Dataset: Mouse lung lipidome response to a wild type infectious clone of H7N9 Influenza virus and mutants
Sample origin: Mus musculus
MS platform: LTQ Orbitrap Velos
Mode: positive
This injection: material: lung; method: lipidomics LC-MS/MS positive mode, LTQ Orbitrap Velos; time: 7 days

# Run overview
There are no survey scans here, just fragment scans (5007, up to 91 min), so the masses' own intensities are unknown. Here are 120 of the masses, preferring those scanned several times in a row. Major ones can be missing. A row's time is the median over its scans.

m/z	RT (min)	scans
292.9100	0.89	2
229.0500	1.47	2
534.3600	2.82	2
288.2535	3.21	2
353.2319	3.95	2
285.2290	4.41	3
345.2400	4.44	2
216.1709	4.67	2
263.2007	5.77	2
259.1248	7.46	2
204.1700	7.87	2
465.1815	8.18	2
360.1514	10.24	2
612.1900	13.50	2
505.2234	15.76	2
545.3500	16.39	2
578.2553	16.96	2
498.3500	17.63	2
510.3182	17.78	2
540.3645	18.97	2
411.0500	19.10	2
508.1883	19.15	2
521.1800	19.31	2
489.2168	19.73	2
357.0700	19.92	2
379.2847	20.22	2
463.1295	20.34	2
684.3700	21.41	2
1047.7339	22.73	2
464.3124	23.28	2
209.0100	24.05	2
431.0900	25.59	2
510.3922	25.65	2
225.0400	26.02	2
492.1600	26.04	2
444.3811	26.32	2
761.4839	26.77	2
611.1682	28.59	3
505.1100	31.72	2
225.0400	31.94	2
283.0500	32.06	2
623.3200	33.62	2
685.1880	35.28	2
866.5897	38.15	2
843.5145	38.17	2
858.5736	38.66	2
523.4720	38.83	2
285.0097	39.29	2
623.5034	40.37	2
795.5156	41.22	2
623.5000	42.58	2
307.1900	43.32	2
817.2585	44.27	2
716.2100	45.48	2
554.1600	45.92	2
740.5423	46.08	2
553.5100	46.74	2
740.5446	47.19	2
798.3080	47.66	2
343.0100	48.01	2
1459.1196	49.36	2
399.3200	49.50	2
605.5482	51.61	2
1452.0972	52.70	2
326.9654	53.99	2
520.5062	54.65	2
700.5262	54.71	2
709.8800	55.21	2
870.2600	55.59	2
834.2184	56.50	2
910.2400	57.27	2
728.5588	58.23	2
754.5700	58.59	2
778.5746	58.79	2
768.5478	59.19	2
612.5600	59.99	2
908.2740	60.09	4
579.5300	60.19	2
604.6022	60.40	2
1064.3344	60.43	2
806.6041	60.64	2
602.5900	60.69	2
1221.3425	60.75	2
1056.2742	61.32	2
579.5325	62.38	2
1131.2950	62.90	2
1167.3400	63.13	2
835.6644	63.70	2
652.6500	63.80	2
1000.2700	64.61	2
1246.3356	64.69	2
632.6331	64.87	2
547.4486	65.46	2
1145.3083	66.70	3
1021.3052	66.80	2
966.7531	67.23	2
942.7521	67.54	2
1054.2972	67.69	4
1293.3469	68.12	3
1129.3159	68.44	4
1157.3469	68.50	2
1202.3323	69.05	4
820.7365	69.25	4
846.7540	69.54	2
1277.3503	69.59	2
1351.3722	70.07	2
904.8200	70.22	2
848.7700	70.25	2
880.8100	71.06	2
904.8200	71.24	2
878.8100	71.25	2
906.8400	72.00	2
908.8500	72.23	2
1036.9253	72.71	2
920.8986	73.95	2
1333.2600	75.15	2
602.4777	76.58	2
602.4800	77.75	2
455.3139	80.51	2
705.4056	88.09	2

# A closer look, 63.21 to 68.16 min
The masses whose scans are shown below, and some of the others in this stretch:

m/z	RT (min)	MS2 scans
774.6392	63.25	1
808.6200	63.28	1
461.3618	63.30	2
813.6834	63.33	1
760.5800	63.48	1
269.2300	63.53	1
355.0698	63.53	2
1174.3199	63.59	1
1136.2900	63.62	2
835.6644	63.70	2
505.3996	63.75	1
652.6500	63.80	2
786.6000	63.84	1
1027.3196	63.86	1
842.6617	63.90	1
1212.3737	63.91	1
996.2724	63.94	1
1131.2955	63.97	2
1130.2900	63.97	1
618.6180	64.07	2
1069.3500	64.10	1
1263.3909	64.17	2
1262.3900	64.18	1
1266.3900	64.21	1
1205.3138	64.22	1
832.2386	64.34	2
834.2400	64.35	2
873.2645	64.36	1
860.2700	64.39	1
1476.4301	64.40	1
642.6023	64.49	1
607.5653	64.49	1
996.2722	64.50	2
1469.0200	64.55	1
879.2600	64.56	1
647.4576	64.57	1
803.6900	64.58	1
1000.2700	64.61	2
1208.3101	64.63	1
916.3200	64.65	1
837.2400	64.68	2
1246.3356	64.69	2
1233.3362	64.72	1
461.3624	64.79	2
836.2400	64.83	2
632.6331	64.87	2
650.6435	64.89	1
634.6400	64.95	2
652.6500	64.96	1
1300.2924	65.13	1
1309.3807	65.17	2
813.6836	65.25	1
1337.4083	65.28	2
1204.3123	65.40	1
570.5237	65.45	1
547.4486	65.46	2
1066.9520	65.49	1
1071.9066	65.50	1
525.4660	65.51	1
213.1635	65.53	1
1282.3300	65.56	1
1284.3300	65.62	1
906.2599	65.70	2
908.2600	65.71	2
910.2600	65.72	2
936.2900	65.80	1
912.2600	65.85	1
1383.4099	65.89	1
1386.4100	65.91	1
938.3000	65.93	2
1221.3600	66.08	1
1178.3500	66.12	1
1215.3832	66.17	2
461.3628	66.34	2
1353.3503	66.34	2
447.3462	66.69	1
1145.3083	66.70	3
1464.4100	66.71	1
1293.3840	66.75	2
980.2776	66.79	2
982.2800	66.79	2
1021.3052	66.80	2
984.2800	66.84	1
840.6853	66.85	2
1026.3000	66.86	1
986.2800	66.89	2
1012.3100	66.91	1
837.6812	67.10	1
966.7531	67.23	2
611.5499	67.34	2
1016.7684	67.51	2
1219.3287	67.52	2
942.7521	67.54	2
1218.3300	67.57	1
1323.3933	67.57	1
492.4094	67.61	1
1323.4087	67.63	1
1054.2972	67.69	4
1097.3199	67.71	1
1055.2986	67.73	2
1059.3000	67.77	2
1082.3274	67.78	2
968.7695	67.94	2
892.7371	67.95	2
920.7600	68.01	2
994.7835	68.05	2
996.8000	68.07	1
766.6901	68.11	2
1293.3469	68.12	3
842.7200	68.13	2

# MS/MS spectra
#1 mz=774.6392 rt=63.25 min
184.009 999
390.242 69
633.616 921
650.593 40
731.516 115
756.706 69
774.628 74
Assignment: Best ion formula, uncertain: C44H89NO7P+. This scan alone may not settle the call.

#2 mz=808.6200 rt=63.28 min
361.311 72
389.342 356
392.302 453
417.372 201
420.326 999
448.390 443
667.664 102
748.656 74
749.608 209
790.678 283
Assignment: Best ion formula, uncertain: C47H87NO7P+. This scan alone may not settle the call. Confidence 0.75.
Annotated peaks:
  361.311 = C24H41O2+
  389.342 = C26H45O2+
  417.372 = C28H49O2+
  448.390 = C25H55NO3P+
  749.608 = C45H84NO5P+•

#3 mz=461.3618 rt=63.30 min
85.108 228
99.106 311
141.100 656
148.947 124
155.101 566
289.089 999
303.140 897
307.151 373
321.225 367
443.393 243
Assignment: The ion is C29H49O4+. This scan alone may not settle the call. Much of the strong signal is not assigned to this ion.

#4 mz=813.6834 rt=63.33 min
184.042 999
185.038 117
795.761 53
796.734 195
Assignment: Best ion formula, uncertain: C47H94N2O6P+. Another ion of the same compound would help confirm this.

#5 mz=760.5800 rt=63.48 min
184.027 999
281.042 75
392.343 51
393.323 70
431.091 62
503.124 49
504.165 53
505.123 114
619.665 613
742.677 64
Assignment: Best ion formula, uncertain: C42H83NO8P+. This scan alone may not settle the call.

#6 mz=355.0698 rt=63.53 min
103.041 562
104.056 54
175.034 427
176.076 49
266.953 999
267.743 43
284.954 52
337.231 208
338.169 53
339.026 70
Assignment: Likely siloxane background ion. This scan alone may not settle the call. Confidence 0.93.

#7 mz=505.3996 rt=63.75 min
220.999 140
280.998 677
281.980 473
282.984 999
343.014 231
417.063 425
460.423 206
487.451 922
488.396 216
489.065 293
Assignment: Likely siloxane background ion. This scan alone may not settle the call. Confidence 0.93.

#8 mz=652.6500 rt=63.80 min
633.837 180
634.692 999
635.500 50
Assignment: Likely inorganic or metal-containing ion. This scan alone may not settle the call. Confidence 0.78.

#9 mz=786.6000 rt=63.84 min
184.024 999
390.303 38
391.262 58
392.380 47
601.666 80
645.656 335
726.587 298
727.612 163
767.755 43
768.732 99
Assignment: Best ion formula, uncertain: C44H85NO8P+. Confidence 0.89.
Annotated peaks:
  184.024 = C7H6NO5+
  601.666 = C43H85+

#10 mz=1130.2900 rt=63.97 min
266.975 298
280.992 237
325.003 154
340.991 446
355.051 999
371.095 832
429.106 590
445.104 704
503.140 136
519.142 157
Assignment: Likely siloxane background ion. This scan alone may not settle the call. Confidence 0.91.

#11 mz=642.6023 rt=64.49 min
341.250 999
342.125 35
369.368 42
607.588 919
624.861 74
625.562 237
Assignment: Best ion formula, uncertain: C39H80NO5+.

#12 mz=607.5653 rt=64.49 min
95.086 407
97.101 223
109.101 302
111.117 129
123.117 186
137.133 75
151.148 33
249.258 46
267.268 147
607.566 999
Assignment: The ion is C39H75O4+. Confidence 1.00. Class: Glycerolipids.
Annotated peaks:
  95.086 = C7H11+
  97.101 = C7H13+
  109.101 = C8H13+
  111.117 = C8H15+
  123.117 = C9H15+
  137.133 = C10H17+
  151.148 = C11H19+
  249.258 = C18H33+
  267.268 = C18H35O+
  607.566 = C39H75O4+ precursor

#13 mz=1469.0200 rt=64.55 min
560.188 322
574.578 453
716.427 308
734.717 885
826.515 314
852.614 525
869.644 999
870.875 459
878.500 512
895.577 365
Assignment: Best ion formula, uncertain: C81H148NO17P2+. Much of the strong signal is not assigned to this ion.

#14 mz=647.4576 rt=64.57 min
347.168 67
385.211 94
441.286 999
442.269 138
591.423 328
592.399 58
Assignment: Best ion formula, uncertain: C42H64O3P+. This scan alone may not settle the call.

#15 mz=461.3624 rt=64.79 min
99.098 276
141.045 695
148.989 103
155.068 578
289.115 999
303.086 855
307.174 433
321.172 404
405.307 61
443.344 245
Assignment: The ion is C29H49O4+. This scan alone may not settle the call. Much of the strong signal is not assigned to this ion.

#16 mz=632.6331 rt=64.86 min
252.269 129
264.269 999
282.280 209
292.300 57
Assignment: The ion is C42H82NO2+. Confidence 1.00. Class: Sphingolipids.
Annotated peaks:
  252.269 = C17H34N+
  264.269 = C18H34N+
  282.280 = C18H36NO+
  292.300 = C20H38N+

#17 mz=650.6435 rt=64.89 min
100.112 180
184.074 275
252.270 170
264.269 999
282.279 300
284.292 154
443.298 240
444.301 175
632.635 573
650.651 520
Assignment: Lipid: Cer 18:1;O2/24:0 (C42H83NO3, [M+H]+).
Annotated peaks:
  100.112 = C6H14N+
  252.270 = C17H34N+
  264.269 = C18H34N+
  282.279 = C18H36NO+
  632.635 = C42H82NO2+ loss of H2O
  650.651 = C42H84NO3+ precursor

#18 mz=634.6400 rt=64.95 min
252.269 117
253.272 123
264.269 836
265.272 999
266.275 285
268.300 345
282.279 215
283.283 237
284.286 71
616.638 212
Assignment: Best ion formula, uncertain: C42H82NO2+. The selected precursor is its M+2 isotope peak.

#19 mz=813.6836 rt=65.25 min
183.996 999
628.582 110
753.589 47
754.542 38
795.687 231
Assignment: Best ion formula, uncertain: C47H94N2O6P+. This scan alone may not settle the call.

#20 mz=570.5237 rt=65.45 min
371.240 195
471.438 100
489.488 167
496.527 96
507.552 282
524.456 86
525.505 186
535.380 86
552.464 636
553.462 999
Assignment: Best ion formula, uncertain: C38H68NO2+. This scan alone may not settle the call. Much of the strong signal is not assigned to this ion.

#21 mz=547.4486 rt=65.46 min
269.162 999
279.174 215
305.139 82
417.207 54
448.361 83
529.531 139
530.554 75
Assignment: The ion is C36H60NaO2+. Another ion of the same compound would help confirm this. Much of the strong signal is not assigned to this ion.

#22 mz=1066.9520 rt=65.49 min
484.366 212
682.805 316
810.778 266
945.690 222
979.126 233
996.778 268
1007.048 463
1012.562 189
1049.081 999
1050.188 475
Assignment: The ion is C72H124NO4+. Another ion of the same compound would help confirm this.

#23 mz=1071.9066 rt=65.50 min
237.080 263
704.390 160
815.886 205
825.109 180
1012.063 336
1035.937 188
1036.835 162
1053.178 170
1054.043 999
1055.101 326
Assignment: The ion is C72H120NaO4+. Another ion of the same compound would help confirm this. Much of the strong signal is not assigned to this ion.

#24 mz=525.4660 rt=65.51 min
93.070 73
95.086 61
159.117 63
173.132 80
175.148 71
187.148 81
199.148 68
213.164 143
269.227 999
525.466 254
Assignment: The ion is C36H61O2+. Confidence 1.00. Class: Prenol lipids.
Annotated peaks:
  93.070 = C7H9+
  95.086 = C7H11+
  159.117 = C12H15+
  173.132 = C13H17+
  175.148 = C13H19+
  187.148 = C14H19+
  199.148 = C15H19+
  213.164 = C16H21+
  269.227 = C20H29+
  525.466 = C36H61O2+ precursor

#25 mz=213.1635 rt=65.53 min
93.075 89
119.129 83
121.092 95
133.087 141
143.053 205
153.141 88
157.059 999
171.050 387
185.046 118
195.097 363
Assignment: The ion is C16H21+. This scan alone may not settle the call. Much of the strong signal is not assigned to this ion.

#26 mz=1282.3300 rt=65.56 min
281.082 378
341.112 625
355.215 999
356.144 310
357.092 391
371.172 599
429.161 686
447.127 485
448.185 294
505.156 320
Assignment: Best ion formula, uncertain: C63H58Cl2N9O17+. Confidence 0.84.

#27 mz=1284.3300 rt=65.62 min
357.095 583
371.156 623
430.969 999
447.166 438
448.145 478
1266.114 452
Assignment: Best ion formula, uncertain: C63H58Cl2N9O17+. The selected precursor is its M+2 isotope peak. Confidence 0.66.

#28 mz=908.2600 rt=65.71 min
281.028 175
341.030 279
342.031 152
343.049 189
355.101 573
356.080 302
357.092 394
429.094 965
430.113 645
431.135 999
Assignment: Likely siloxane background ion. This scan alone may not settle the call. Confidence 0.93.

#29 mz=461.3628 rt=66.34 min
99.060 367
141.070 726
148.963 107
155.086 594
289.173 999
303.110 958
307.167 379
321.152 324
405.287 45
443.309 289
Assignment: The ion is C29H49O4+. This scan alone may not settle the call. Much of the strong signal is not assigned to this ion.

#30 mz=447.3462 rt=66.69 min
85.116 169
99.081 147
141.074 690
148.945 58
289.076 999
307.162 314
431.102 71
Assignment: Best ion formula, uncertain: C28H47O4+. This scan alone may not settle the call. Much of the strong signal is not assigned to this ion.

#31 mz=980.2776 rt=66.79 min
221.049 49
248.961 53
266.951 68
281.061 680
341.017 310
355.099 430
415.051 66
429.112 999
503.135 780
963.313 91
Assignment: Likely siloxane background ion. This scan alone may not settle the call. Confidence 0.93.

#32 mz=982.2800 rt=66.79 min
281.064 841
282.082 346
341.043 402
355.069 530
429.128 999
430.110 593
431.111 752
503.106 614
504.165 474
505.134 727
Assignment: Likely siloxane background ion. This scan alone may not settle the call. Confidence 0.93.

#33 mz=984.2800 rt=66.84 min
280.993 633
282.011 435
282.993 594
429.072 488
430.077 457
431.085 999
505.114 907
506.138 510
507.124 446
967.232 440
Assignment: Likely siloxane background ion. This scan alone may not settle the call. Confidence 0.93.

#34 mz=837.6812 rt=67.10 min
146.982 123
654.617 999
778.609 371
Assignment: Probably SM 42:1;O2, C47H95N2O6P, as [M+Na]+. Confidence 0.83.
Annotated peaks:
  146.982 = C2H5NaO4P+
  778.609 = C44H86NNaO6P+ loss of C3H9N

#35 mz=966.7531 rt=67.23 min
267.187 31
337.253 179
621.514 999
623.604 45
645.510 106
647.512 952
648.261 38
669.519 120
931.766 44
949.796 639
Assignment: The ion is C63H100NO6+. Confidence 1.00.
Annotated peaks:
  337.253 = C24H33O+
  621.514 = C41H67NO3+•
  645.510 = C40H69O6+
  647.512 = C39H69NO6+•

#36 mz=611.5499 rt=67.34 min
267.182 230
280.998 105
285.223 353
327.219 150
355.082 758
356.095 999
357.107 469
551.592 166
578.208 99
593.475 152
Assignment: Likely siloxane background ion. This scan alone may not settle the call. Confidence 0.93.

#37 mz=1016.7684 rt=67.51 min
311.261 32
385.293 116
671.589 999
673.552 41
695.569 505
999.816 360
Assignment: The ion is C67H102NO6+. This scan alone may not settle the call.

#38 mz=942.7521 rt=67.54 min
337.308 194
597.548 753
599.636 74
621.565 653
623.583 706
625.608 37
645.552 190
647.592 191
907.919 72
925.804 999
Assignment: The ion is C61H100NO6+. This scan alone may not settle the call.

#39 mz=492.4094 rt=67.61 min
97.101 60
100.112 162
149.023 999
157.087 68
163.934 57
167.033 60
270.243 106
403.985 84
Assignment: Small ions: 100.112 C6H14N+, 97.101 C7H13+. No confident formula. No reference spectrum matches.

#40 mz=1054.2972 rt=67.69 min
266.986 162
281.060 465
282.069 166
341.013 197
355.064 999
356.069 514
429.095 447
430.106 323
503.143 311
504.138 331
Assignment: Likely siloxane background ion. This scan alone may not settle the call. Confidence 0.93.

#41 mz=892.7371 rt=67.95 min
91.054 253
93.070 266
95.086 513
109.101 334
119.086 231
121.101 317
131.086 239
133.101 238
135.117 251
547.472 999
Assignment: Level 3: TG 54:8 | C57H94O6 | [M+NH4]+.
Annotated peaks:
  91.054 = C7H7+
  93.070 = C7H9+
  95.086 = C7H11+
  109.101 = C8H13+
  119.086 = C9H11+
  121.101 = C9H13+
  131.086 = C10H11+
  133.101 = C10H13+
  135.117 = C10H15+
  547.472 = C35H63O4+

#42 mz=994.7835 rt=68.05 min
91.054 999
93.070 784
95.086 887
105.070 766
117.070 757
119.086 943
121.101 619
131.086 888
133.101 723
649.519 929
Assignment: Level 3: TG 62:13 | C65H100O6 | [M+NH4]+.
Annotated peaks:
  91.054 = C7H7+
  93.070 = C7H9+
  95.086 = C7H11+
  105.070 = C8H9+
  117.070 = C9H9+
  119.086 = C9H11+
  121.101 = C9H13+
  131.086 = C10H11+
  133.101 = C10H13+
  649.519 = C43H69O4+

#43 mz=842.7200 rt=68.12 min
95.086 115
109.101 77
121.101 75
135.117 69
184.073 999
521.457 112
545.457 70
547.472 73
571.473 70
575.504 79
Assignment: TG 50:5, C53H92O6, [M+NH4]+ (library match). Sum composition; the individual chains are not resolved.
Annotated peaks:
  95.086 = C7H11+
  109.101 = C8H13+
  121.101 = C9H13+
  135.117 = C10H15+
  521.457 = C33H61O4+
  571.473 = C37H63O4+
  575.504 = C37H67O4+

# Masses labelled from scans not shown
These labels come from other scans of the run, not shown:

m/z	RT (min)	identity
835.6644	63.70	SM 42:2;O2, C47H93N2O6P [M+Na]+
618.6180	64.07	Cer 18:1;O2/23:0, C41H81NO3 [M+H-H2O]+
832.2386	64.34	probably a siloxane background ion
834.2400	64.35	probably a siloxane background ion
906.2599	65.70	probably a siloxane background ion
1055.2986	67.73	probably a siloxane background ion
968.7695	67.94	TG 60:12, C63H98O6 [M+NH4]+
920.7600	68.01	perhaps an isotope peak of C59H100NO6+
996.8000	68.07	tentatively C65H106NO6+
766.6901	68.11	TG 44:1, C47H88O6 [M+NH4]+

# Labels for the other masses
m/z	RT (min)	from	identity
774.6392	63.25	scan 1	tentatively C44H89NO7P+
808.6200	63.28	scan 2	tentatively C47H87NO7P+
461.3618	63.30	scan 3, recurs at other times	probably C29H49O4+ (the spectrum may be mixed) (perhaps background, or a peak's tail)
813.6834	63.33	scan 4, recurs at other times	tentatively C47H94N2O6P+ (perhaps background, or a peak's tail)
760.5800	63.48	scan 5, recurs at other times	tentatively C42H83NO8P+ (perhaps background, or a peak's tail)
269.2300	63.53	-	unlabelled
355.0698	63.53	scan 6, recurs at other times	probably a siloxane background ion (perhaps background, or a peak's tail)
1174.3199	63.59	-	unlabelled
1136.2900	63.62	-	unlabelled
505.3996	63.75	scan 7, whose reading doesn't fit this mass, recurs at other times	unlabelled (perhaps background, or a peak's tail)
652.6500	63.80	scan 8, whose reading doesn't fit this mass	unlabelled
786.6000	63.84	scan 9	tentatively C44H85NO8P+
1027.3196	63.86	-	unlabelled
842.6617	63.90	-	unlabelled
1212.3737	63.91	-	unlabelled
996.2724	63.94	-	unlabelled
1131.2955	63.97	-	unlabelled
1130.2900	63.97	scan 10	probably a siloxane background ion
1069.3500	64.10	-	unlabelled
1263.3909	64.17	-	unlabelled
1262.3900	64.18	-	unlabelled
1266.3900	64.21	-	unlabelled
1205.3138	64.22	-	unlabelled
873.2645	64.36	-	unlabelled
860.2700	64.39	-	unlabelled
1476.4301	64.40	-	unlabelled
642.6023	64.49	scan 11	tentatively C39H80NO5+
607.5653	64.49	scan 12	C39H75O4+
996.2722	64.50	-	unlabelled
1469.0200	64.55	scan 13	tentatively C81H148NO17P2+ (the spectrum may be mixed)
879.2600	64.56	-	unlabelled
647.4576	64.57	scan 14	tentatively C42H64O3P+
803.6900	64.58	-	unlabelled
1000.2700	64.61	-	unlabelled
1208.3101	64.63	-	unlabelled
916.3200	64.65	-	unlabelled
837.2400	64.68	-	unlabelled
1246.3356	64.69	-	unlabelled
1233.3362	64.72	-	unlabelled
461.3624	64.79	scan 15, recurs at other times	probably C29H49O4+ (the spectrum may be mixed) (perhaps background, or a peak's tail)
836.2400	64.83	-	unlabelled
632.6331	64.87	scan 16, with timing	probably [M+H-H2O]+ of the molecule that gives 650.6435 (Cer 18:1;O2/24:0)
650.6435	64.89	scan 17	Cer 18:1;O2/24:0, C42H83NO3 [M+H]+
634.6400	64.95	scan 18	perhaps an isotope peak of C42H82NO2+
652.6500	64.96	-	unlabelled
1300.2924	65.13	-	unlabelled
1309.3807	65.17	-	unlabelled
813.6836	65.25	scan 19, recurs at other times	tentatively C47H94N2O6P+ (perhaps background, or a peak's tail)
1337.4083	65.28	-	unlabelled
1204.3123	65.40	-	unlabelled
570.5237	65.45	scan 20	tentatively C38H68NO2+ (the spectrum may be mixed)
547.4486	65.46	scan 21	probably C36H60NaO2+ (the spectrum may be mixed)
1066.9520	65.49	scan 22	probably C72H124NO4+
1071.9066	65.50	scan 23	probably C72H120NaO4+ (the spectrum may be mixed)
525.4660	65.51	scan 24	C36H61O2+
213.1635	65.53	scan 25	probably C16H21+ (the spectrum may be mixed)
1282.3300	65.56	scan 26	tentatively C63H58Cl2N9O17+
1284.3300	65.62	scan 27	perhaps an isotope peak of C63H58Cl2N9O17+
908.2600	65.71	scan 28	probably a siloxane background ion
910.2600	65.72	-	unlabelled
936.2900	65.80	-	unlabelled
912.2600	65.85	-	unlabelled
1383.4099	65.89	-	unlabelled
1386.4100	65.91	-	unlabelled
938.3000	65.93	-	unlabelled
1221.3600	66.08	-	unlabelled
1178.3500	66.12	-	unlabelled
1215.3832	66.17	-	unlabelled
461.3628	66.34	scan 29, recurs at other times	probably C29H49O4+ (the spectrum may be mixed) (perhaps background, or a peak's tail)
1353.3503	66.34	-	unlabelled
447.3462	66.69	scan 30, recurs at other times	tentatively C28H47O4+ (the spectrum may be mixed) (perhaps background, or a peak's tail)
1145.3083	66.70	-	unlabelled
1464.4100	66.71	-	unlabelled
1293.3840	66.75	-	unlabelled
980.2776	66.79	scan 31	probably a siloxane background ion
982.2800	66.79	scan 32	probably a siloxane background ion
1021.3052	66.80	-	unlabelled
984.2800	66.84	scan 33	probably a siloxane background ion
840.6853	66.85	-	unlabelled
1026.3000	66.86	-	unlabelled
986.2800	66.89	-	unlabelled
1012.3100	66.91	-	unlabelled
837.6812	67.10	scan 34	likely SM 42:1;O2, C47H95N2O6P [M+Na]+
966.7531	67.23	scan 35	C63H100NO6+
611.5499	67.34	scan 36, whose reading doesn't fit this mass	unlabelled
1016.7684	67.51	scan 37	probably C67H102NO6+
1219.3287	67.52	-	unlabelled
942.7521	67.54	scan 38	probably C61H100NO6+
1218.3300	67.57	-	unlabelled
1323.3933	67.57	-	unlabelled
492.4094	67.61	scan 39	unlabelled
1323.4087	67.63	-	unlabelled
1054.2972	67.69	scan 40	probably a siloxane background ion
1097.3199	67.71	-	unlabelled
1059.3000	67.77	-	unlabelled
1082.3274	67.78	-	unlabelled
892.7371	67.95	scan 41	TG 54:8, C57H94O6 [M+NH4]+
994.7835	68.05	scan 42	TG 62:13, C65H100O6 [M+NH4]+
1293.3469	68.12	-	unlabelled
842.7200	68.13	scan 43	putatively TG 50:5, C53H92O6 [M+NH4]+

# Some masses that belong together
- At 64.89 min, 2 masses probably come from one molecule, Cer 18:1;O2/24:0 (C42H83NO3): 650.6435 [M+H]+ and 632.6331 [M+H-H2O]+.